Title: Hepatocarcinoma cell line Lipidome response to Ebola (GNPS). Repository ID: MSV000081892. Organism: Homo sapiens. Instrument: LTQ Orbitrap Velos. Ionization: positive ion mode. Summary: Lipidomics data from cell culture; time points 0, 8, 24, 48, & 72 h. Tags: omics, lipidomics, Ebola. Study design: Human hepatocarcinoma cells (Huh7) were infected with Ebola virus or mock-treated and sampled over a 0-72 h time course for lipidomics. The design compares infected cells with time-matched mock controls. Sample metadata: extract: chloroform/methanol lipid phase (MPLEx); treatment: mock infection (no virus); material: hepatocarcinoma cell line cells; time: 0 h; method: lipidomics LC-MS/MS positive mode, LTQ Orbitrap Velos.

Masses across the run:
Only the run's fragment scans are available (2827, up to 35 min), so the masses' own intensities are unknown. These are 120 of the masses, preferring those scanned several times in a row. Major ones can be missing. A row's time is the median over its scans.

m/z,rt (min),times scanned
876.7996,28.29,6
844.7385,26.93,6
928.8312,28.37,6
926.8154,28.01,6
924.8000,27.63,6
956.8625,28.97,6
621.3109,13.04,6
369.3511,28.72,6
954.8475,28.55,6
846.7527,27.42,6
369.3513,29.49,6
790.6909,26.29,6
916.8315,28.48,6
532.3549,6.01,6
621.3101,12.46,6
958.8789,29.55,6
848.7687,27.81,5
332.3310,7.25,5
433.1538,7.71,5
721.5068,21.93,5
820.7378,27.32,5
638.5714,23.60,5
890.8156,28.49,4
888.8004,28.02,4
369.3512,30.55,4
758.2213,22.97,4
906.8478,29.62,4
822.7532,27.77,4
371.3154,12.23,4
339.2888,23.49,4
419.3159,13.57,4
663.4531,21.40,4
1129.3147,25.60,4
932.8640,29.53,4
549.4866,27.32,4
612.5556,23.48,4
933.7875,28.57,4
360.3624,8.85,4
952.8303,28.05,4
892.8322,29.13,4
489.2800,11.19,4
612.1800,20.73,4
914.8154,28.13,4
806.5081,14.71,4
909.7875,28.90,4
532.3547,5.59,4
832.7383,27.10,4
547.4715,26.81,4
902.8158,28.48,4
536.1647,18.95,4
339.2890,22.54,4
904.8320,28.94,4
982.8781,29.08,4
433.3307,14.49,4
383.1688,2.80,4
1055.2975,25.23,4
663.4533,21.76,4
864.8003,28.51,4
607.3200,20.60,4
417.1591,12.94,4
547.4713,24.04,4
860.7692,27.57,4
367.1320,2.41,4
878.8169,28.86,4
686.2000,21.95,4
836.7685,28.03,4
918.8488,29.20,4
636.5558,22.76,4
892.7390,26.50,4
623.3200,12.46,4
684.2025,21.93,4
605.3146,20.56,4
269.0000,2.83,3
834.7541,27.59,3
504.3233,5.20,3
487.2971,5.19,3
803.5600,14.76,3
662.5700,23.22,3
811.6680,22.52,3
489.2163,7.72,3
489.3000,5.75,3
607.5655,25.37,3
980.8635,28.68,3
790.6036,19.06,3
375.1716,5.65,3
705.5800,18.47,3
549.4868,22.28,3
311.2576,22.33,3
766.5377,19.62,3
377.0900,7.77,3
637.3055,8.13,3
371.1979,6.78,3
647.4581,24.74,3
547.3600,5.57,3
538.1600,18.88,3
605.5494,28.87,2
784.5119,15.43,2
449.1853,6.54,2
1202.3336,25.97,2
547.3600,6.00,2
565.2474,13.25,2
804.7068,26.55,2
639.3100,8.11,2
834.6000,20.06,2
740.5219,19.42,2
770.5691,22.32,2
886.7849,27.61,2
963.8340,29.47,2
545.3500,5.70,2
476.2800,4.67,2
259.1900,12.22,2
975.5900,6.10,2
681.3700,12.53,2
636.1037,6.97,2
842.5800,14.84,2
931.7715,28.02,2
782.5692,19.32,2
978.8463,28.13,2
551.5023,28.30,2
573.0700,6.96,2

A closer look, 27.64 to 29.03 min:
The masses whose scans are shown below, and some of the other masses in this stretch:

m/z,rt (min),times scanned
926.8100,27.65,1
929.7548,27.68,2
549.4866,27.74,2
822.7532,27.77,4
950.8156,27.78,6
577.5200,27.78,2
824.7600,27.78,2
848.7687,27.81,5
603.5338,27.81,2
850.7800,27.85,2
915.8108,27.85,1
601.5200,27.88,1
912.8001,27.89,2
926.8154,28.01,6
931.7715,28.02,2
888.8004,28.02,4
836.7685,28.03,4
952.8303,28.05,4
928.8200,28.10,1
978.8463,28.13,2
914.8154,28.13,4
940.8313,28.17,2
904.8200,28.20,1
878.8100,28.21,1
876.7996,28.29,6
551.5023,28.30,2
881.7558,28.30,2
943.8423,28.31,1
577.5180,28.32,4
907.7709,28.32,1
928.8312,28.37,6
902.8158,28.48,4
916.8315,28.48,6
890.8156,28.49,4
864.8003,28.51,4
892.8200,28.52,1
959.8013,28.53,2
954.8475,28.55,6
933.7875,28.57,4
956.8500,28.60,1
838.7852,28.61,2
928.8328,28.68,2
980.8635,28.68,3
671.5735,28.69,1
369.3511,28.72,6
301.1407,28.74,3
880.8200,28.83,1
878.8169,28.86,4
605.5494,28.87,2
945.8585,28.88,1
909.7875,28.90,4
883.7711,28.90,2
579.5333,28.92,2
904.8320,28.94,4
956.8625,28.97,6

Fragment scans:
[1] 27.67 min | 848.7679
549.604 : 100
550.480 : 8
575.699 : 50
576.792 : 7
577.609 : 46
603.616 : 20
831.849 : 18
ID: Tentative composition C53H102NO6+. A better scan would help confirm this.

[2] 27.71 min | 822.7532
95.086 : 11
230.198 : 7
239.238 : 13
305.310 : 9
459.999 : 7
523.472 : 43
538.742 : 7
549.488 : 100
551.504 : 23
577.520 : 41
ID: Lipid: TG 48:1 (C51H96O6, [M+NH4]+). Only the total of carbons and double bonds is known.
Peak formulas, by exact mass: m/z 577.520 C37H69O4+; m/z 551.504 C35H67O4+; m/z 549.488 C35H65O4+; m/z 523.472 C33H63O4+; m/z 95.086 C7H11+

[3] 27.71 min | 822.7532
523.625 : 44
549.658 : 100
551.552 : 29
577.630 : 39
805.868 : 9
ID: Ion formula C51H100NO6+; adduct and structure open. A better scan would help confirm this.

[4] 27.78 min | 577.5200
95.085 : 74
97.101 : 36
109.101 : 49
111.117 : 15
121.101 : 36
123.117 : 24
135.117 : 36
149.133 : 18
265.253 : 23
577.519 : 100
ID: Ion formula C37H69O4+; adduct and structure open. Confidence 1.00. Class: Glycerolipids.
Peak formulas, by exact mass: m/z 577.519 precursor; m/z 265.253 C18H33O+; m/z 149.133 C11H17+; m/z 135.117 C10H15+; m/z 123.117 C9H15+; m/z 121.101 C9H13+; m/z 111.117 C8H15+; m/z 109.101 C8H13+; m/z 97.101 C7H13+; m/z 95.085 C7H11+

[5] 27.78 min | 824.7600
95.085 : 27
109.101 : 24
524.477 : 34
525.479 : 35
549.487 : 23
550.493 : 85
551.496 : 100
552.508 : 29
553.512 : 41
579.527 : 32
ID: Tentative composition C51H100NO6+. What was isolated is the M+2 isotope of that ion.

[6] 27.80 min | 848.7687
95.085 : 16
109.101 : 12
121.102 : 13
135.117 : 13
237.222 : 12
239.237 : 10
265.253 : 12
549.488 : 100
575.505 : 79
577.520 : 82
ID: triacylglycerol; TG 50:2; C53H98O6; [M+NH4]+. Only the total of carbons and double bonds is known.
Peak formulas, by exact mass: m/z 577.520 C37H69O4+; m/z 575.505 C37H67O4+; m/z 549.488 C35H65O4+; m/z 265.253 C18H33O+; m/z 239.237 C16H31O+; m/z 237.222 C16H29O+; m/z 135.117 C10H15+; m/z 121.102 C9H13+; m/z 109.101 C8H13+; m/z 95.085 C7H11+

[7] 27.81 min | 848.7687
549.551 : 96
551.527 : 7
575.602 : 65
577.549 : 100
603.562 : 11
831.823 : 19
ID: Tentative composition C53H102NO6+.

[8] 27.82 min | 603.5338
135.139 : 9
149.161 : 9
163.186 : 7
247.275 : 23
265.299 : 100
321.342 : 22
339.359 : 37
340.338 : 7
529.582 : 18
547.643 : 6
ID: Tentative composition C39H71O4+.

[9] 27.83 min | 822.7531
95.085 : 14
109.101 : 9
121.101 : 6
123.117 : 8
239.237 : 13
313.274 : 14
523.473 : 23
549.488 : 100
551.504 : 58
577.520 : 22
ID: triacylglycerol; TG 48:1; C51H96O6; [M+NH4]+.
Peak formulas, by exact mass: m/z 577.520 C37H69O4+; m/z 551.504 C35H67O4+; m/z 549.488 C35H65O4+; m/z 523.473 C33H63O4+; m/z 313.274 C19H37O3+; m/z 239.237 C16H31O+; m/z 123.117 C9H15+; m/z 121.101 C9H13+; m/z 109.101 C8H13+; m/z 95.085 C7H11+

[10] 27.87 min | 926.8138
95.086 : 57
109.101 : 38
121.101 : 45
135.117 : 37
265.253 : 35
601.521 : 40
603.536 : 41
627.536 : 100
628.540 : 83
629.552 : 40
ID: Lipid: TG 56:5 (C59H104O6, [M+NH4]+).
Peak formulas, by exact mass: m/z 629.552 C41H73O4+; m/z 627.536 C41H71O4+; m/z 603.536 C39H71O4+; m/z 601.521 C39H69O4+; m/z 265.253 C18H33O+; m/z 135.117 C10H15+; m/z 121.101 C9H13+; m/z 109.101 C8H13+; m/z 95.086 C7H11+

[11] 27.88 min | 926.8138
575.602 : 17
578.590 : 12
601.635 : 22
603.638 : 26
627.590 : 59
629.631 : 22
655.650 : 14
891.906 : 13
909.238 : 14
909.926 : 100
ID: Tentative composition C59H108NO6+. A better scan would help confirm this.

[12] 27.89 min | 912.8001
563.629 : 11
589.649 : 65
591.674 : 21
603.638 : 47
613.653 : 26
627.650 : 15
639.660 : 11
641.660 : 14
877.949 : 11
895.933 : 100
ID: Tentative composition C58H106NO6+.

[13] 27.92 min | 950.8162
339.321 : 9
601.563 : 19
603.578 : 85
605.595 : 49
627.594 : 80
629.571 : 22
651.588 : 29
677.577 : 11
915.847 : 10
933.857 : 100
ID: Tentative composition C61H108NO6+.

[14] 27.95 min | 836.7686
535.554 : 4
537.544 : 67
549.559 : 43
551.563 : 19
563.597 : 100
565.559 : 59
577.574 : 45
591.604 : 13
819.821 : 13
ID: Ion formula C52H102NO6+; adduct and structure open. A better scan would help confirm this.

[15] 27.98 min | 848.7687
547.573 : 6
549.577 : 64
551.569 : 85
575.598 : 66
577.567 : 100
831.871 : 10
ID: Ion formula C53H102NO6+; adduct and structure open. A better scan would help confirm this.

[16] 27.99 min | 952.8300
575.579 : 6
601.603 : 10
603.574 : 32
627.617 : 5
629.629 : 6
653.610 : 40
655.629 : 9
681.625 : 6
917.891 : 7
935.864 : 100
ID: Tentative composition C61H110NO6+. A better scan would help confirm this. Some main peaks are unassigned, so the spectrum may be mixed.

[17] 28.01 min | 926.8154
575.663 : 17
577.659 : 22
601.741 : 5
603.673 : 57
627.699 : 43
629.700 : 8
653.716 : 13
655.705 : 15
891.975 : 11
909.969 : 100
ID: Tentative composition C59H108NO6+.

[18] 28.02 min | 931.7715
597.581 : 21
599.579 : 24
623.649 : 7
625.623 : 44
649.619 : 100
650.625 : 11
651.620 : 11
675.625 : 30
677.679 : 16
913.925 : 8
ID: Elutes with scan 10, and the two masses fit one molecule, C59H104O6, as [M+NH4]+ there and [M+Na]+ here. That would make the ion C59H104NaO6+.

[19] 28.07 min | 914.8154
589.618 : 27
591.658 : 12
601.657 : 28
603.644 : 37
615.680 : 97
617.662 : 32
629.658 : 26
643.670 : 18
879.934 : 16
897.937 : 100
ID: Ion formula C58H108NO6+; adduct and structure open. Confidence 0.95. Class: Glycerolipids.
Peak formulas, by exact mass: m/z 629.658 C44H85O+; m/z 617.662 C43H85O+; m/z 615.680 C44H87+; m/z 603.644 C42H83O+

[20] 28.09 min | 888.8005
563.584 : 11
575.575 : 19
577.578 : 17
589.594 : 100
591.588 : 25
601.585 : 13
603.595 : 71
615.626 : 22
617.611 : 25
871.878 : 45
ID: Tentative composition C56H106NO6+. Confidence 0.80.
Peak formulas, by exact mass: m/z 589.594 C40H77O2+; m/z 575.575 C39H75O2+

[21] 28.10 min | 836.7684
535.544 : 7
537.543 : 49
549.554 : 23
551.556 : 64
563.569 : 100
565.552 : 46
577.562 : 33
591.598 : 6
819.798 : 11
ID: Ion formula C52H102NO6+; adduct and structure open. A better scan would help confirm this.

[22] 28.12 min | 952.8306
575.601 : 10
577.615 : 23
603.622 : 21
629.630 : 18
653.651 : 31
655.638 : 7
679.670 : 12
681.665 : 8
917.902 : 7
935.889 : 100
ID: Tentative composition C61H110NO6+. Some main peaks are unassigned, so the spectrum may be mixed.

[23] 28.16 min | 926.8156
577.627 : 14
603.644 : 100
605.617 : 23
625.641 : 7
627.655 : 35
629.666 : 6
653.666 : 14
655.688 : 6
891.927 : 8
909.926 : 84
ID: Ion formula C59H108NO6+; adduct and structure open. A better scan would help confirm this.

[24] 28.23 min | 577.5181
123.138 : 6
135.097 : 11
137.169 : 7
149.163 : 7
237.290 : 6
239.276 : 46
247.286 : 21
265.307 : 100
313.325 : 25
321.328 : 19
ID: Ion formula C37H69O4+; adduct and structure open. A better scan would help confirm this.

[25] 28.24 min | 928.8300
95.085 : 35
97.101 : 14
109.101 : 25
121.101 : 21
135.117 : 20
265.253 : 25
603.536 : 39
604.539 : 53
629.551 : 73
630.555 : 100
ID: [M+NH4]+ of TG 56:4, C59H106O6 (rule-based lipid annotation).
Peak formulas, by exact mass: m/z 629.551 C41H73O4+; m/z 603.536 C39H71O4+; m/z 265.253 C18H33O+; m/z 135.117 C10H15+; m/z 121.101 C9H13+; m/z 109.101 C8H13+; m/z 97.101 C7H13+; m/z 95.085 C7H11+

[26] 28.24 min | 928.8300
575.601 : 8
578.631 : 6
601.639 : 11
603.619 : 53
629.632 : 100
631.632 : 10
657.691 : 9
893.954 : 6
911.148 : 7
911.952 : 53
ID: Tentative composition C59H110NO6+.

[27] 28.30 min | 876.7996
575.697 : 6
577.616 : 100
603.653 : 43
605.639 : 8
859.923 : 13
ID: Ion formula C55H106NO6+; adduct and structure open. Confidence 0.97. Class: Glycerolipids. A better scan would help confirm this.

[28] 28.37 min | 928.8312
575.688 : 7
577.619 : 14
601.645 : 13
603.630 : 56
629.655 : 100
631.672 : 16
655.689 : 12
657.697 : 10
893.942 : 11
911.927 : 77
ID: Tentative composition C59H110NO6+. A better scan would help confirm this.

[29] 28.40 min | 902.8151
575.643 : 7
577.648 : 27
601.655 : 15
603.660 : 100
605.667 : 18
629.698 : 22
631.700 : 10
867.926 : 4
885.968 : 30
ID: Ion formula C57H108NO6+; adduct and structure open.

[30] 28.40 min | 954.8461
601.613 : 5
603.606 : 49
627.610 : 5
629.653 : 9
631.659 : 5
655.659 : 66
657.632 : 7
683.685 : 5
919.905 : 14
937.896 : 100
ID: Tentative composition C61H112NO6+. Confidence 0.76. Class: Glycerolipids.
Peak formulas, by exact mass: m/z 655.659 C42H87O4+; m/z 627.610 C43H79O2+; m/z 603.606 C41H79O2+

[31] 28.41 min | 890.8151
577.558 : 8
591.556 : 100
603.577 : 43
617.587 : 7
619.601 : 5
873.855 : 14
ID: Tentative composition C56H108NO6+. A better scan would help confirm this.

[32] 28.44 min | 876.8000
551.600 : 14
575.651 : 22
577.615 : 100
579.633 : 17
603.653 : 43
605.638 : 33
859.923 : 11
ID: Ion formula C55H106NO6+; adduct and structure open. Confidence 0.97. Class: Glycerolipids. A better scan would help confirm this.
Peak formulas, by exact mass: m/z 575.651 C41H83+

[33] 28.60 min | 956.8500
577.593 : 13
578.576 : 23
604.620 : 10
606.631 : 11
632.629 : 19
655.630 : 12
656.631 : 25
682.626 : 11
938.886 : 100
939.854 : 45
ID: Tentative composition C61H112NO6+. What was isolated is the M+2 isotope of that ion.

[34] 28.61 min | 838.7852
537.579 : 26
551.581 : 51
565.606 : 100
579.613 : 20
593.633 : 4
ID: Tentative composition C52H104NO6+. Some main peaks are unassigned, so the spectrum may be mixed.

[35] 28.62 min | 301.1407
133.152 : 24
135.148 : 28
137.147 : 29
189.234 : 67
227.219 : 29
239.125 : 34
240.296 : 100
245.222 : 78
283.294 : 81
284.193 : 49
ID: Ion formula C16H22NaO4+; adduct and structure open. This ion alone may not settle the call.

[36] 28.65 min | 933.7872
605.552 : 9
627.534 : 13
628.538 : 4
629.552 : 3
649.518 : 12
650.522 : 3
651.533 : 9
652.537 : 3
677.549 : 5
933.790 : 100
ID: Tentative composition C59H106NaO6+.
Peak formulas, by exact mass: m/z 933.790 precursor; m/z 677.549 C43H74NaO4+; m/z 649.518 C41H70NaO4+; m/z 629.552 C41H73O4+; m/z 605.552 C39H73O4+

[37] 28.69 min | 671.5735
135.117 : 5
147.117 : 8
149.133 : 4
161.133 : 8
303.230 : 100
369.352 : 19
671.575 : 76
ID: A weak lead: CE 18:2, C45H76O2, [M+Na]+. Confidence 0.58.
Peak formulas, by exact mass: m/z 671.575 precursor; m/z 369.352 C27H45+; m/z 303.230 C18H32NaO2+; m/z 161.133 C12H17+; m/z 149.133 C11H17+; m/z 147.117 C11H15+; m/z 135.117 C10H15+

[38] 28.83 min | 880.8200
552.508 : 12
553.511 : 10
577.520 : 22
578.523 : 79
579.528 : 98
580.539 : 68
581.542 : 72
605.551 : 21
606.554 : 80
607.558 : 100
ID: Tentative composition C55H108NO6+. What was isolated is the M+2 isotope of that ion.

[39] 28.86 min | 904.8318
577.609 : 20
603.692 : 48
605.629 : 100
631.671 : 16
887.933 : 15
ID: Ion formula C57H110NO6+; adduct and structure open. A better scan would help confirm this.

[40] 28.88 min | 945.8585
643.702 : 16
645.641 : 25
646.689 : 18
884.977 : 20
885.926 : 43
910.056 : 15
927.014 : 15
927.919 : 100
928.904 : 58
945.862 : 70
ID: Tentative composition C59H113N2O6+. This ion alone may not settle the call.

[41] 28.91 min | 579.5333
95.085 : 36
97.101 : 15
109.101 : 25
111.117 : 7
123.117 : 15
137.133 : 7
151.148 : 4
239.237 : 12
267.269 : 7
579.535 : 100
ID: Tentative composition C37H71O4+.
Peak formulas, by exact mass: m/z 579.535 precursor; m/z 267.269 C18H35O+; m/z 239.237 C16H31O+; m/z 151.148 C11H19+; m/z 137.133 C10H17+; m/z 123.117 C9H15+; m/z 111.117 C8H15+; m/z 109.101 C8H13+; m/z 97.101 C7H13+; m/z 95.085 C7H11+

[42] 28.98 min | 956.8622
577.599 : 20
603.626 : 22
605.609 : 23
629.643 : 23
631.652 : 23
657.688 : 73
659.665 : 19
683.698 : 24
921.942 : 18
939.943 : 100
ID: Tentative composition C61H114NO6+.

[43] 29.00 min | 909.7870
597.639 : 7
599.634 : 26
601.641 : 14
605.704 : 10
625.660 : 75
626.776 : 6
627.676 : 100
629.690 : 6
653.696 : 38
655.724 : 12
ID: Ion formula C57H106NaO6+; adduct and structure open. A better scan would help confirm this.

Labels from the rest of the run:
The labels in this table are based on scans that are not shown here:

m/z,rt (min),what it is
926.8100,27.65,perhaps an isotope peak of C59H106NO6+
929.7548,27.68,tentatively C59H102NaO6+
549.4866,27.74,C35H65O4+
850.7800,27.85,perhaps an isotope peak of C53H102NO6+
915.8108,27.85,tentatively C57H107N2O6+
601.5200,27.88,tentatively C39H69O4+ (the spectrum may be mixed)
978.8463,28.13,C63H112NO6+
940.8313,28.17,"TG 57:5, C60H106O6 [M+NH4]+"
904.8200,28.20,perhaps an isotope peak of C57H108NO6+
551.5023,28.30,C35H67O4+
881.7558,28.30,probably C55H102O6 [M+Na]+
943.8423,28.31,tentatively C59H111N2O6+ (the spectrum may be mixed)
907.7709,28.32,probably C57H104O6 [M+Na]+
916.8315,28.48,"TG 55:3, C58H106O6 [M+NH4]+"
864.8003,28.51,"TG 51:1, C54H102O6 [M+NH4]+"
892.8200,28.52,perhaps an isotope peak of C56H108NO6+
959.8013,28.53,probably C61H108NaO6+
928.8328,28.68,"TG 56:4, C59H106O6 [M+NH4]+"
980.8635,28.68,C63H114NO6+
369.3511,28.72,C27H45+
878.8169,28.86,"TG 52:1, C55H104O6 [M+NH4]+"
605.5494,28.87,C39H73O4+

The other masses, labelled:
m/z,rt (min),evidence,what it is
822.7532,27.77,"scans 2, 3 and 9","TG 48:1, C51H96O6 [M+NH4]+"
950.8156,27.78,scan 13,tentatively C61H108NO6+
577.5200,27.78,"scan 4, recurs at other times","C37H69O4+ (perhaps background, or a peak's tail)"
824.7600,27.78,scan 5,perhaps an isotope peak of C51H100NO6+
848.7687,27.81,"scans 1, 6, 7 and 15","TG 50:2, C53H98O6 [M+NH4]+"
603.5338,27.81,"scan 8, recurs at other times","tentatively C39H71O4+ (perhaps background, or a peak's tail)"
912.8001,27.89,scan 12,tentatively C58H106NO6+
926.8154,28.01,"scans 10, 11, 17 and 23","TG 56:5, C59H104O6 [M+NH4]+"
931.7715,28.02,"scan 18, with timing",probably [M+Na]+ of the molecule that gives 926.8154 (TG 56:5)
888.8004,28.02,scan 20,tentatively C56H106NO6+
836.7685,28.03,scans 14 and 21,probably C52H102NO6+
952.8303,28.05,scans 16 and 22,tentatively C61H110NO6+ (the spectrum may be mixed)
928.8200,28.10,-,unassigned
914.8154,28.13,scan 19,C58H108NO6+
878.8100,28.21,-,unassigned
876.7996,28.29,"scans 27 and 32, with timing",probably [M+NH4]+ of the molecule that gives 881.7558 (C55H102O6)
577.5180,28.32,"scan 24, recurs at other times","probably C37H69O4+ (perhaps background, or a peak's tail)"
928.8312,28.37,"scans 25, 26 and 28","TG 56:4, C59H106O6 [M+NH4]+"
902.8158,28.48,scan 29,probably C57H108NO6+
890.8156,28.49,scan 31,tentatively C56H108NO6+
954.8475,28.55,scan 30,tentatively C61H112NO6+
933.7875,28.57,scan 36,tentatively C59H106NaO6+
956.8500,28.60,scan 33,perhaps an isotope peak of C61H112NO6+
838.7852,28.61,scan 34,tentatively C52H104NO6+ (the spectrum may be mixed)
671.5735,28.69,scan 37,"tentatively CE 18:2, C45H76O2 [M+Na]+"
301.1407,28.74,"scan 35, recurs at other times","probably C16H22NaO4+ (perhaps background, or a peak's tail)"
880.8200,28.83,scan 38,perhaps an isotope peak of C55H108NO6+
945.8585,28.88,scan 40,tentatively C59H113N2O6+
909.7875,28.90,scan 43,probably C57H106NaO6+
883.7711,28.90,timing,probably [M+Na]+ of the molecule that gives 878.8169 (TG 52:1)
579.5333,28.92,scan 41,tentatively C37H71O4+
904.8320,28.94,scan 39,probably C57H110NO6+
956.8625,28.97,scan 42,tentatively C61H114NO6+

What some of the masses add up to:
- At 28.01 min, 2 masses probably come from one molecule, TG 56:5 (C59H104O6): 926.8154 [M+NH4]+ and 931.7715 [M+Na]+.
- At 28.30 min, 2 masses probably come from one molecule, C55H102O6: 881.7558 [M+Na]+ and 876.7996 [M+NH4]+.
- At 28.86 min, 2 masses probably come from one molecule, TG 52:1 (C55H104O6): 878.8169 [M+NH4]+ and 883.7711 [M+Na]+.